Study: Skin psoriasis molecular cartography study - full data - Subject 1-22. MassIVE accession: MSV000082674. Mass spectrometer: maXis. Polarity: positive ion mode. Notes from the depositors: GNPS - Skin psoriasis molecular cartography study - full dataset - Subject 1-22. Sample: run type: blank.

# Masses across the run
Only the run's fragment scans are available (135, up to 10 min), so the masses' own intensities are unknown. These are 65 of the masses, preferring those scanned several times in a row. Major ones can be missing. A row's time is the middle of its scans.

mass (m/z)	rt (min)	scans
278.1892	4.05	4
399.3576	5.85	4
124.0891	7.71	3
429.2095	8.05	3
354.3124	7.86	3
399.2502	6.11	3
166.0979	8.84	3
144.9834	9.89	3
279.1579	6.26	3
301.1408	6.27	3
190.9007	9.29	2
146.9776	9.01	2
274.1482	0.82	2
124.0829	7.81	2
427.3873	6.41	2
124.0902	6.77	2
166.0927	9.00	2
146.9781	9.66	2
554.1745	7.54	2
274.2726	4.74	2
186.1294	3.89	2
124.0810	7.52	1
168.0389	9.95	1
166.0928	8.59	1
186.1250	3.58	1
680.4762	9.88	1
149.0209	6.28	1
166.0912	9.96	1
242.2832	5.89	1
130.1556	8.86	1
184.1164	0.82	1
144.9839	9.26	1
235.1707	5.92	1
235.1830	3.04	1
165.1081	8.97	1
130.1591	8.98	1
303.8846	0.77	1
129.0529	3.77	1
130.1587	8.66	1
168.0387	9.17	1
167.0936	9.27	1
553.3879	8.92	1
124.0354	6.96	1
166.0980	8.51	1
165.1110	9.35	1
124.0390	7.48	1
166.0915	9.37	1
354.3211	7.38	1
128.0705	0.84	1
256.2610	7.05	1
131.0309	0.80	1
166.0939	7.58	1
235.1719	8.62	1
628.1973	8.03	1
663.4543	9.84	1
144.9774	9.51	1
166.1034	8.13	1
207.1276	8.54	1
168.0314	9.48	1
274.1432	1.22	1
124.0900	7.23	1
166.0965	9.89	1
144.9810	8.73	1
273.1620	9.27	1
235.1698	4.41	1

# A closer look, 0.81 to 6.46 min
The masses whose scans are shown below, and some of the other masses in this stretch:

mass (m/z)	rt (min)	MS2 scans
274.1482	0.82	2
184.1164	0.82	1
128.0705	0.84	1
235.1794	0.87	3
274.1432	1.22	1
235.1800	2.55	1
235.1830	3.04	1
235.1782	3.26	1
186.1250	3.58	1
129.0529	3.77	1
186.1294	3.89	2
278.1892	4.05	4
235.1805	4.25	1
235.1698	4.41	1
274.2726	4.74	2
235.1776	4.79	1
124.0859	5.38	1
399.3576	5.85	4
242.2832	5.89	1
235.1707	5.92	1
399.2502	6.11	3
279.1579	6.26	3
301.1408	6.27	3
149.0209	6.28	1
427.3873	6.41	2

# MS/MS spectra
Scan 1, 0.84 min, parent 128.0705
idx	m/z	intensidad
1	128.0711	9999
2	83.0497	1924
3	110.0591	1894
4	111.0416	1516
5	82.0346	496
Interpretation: Assigned ions: 110.0591 C6H8NO+, 83.0497 C5H7O+. C6H10NO2+; most likely C6H9NO2 as [M+H]+. No structure assigned.
Candidates for C6H9NO2 [M+H]+, with the chance of each: 0.11 azepane-2,7-dione, O=C1CCCCC(=O)N1 | 0.07 6-oxohex-2-enamide, NC(=O)C=CCCC=O | 0.06 2-(2-oxoethyl)but-2-enamide, CC=C(CC=O)C(N)=O | 0.76 something else

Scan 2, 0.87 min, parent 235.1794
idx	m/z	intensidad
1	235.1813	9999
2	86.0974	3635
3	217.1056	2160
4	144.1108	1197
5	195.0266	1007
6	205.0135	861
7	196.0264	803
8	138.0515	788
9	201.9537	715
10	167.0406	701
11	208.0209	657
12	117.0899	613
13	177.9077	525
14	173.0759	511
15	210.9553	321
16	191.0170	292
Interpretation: Tentative composition C14H23N2O+.

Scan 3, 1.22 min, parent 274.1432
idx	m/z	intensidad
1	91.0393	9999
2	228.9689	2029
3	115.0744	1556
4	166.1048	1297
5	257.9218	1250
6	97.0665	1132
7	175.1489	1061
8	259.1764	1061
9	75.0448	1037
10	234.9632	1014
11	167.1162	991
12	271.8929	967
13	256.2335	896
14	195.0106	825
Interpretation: Formula candidates: C16H20NO3+ 0.62. Top candidate: [M+H]+ of C16H19NO3. Under C16H20NO3+: assigned ions: 115.0744 C6H11O2+, 91.0393 C3H7O3+.

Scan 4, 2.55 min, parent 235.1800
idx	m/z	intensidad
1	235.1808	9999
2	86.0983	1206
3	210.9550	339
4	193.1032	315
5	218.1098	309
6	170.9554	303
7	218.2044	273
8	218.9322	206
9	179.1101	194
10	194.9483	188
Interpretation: Tentative composition C14H23N2O+.

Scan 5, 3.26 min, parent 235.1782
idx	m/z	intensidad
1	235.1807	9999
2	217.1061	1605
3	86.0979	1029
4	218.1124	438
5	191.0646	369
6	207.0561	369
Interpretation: Tentative composition C14H23N2O+. A better scan would help confirm this.

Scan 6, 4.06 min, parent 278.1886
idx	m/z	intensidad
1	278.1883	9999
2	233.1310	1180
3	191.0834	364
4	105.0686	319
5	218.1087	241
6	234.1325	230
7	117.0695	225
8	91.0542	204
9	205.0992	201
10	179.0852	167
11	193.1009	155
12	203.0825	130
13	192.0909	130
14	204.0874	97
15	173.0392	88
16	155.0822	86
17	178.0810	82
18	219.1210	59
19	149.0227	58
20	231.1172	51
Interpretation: Ion formula C20H24N+; adduct and structure open. A better scan would help confirm this.

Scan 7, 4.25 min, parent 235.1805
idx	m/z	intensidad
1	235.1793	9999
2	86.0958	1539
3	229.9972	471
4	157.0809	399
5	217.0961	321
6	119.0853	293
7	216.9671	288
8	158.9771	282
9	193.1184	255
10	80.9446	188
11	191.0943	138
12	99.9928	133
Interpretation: C14H23N2O+; most likely C14H22N2O as [M+H]+. No structure assigned.

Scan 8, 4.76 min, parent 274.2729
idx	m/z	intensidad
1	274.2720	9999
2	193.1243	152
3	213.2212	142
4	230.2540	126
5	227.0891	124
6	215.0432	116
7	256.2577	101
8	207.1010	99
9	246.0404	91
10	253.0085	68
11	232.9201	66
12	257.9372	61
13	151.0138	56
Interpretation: Ion formula C16H36NO2+; adduct and structure open. A better scan would help confirm this.

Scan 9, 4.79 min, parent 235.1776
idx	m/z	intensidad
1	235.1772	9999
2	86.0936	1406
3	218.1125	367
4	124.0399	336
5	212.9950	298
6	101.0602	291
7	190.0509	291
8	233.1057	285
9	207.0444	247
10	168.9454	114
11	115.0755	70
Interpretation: No confident match or formula.

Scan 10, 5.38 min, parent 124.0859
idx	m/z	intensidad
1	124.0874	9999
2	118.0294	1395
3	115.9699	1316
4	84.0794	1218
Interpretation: Ion formula C6H10N3+; adduct and structure open. A better scan would help confirm this.

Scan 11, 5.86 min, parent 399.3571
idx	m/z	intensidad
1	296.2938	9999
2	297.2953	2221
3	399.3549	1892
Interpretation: Likely pendecamaine, CCCCCCCCCCCCCCCC(=O)NCCC[N+](C)(C)CC(=O)[O-] or a close isomer (C23H46N2O3, [M+H]+).

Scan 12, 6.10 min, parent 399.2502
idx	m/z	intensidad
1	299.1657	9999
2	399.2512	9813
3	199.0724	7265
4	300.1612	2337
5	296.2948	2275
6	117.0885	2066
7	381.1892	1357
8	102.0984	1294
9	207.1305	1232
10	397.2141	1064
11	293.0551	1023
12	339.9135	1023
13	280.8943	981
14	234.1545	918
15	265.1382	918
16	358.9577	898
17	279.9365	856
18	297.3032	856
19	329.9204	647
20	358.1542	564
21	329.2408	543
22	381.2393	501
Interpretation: Ion formula C18H40O7P+; adduct and structure open.

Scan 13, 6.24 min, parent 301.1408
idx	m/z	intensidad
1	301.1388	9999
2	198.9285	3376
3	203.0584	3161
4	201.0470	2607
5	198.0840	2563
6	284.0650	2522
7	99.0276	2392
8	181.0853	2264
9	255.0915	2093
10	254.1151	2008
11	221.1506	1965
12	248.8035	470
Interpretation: Tentative composition C16H22NaO4+. A better scan would help confirm this. Some main peaks are unassigned, so the spectrum may be mixed.

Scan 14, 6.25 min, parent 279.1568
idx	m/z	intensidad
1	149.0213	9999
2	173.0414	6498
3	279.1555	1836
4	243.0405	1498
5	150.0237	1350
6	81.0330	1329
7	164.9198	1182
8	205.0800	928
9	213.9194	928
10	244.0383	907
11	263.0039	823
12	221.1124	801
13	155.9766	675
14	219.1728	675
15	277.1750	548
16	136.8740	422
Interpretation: Ion formula C16H23O4+; adduct and structure open. A better scan would help confirm this. Some main peaks are unassigned, so the spectrum may be mixed.

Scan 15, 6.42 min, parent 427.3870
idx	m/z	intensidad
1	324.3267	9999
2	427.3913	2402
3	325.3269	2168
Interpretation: Tentatively carboxymethyl-dimethyl-[3-(octadecanoylamino)propyl]azanium, CCCCCCCCCCCCCCCCCC(=O)NCCC[N+](C)(C)CC(=O)[O-] or a related isomer (C25H50N2O3, [M+H]+).

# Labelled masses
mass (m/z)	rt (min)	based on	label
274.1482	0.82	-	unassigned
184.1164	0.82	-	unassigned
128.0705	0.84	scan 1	probably C6H9NO2 [M+H]+
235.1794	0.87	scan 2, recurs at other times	tentatively C14H23N2O+ (perhaps background, or a peak's tail)
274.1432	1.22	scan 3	unassigned
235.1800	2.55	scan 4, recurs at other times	tentatively C14H23N2O+ (perhaps background, or a peak's tail)
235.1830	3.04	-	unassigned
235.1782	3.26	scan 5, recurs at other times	tentatively C14H23N2O+ (perhaps background, or a peak's tail)
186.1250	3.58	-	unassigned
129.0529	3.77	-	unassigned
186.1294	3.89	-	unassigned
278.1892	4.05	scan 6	probably C20H24N+
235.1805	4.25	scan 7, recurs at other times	probably C14H22N2O [M+H]+ (perhaps background, or a peak's tail)
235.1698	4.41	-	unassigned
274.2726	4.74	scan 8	probably C16H36NO2+
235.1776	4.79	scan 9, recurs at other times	unassigned (perhaps background, or a peak's tail)
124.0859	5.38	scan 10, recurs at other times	probably C6H10N3+ (perhaps background, or a peak's tail)
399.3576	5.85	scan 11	likely pendecamaine or an isomer, C23H46N2O3 [M+H]+, usually a lab contaminant
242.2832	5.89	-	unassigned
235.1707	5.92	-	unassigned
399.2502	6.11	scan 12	probably C18H40O7P+
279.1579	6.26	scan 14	probably C16H23O4+ (the spectrum may be mixed)
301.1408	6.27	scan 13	tentatively C16H22NaO4+ (the spectrum may be mixed)
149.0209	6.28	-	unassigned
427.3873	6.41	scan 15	tentatively carboxymethyl-dimethyl-[3-(octadecanoylamino)propyl]azanium or an isomer, C25H50N2O3 [M+H]+, usually a lab contaminant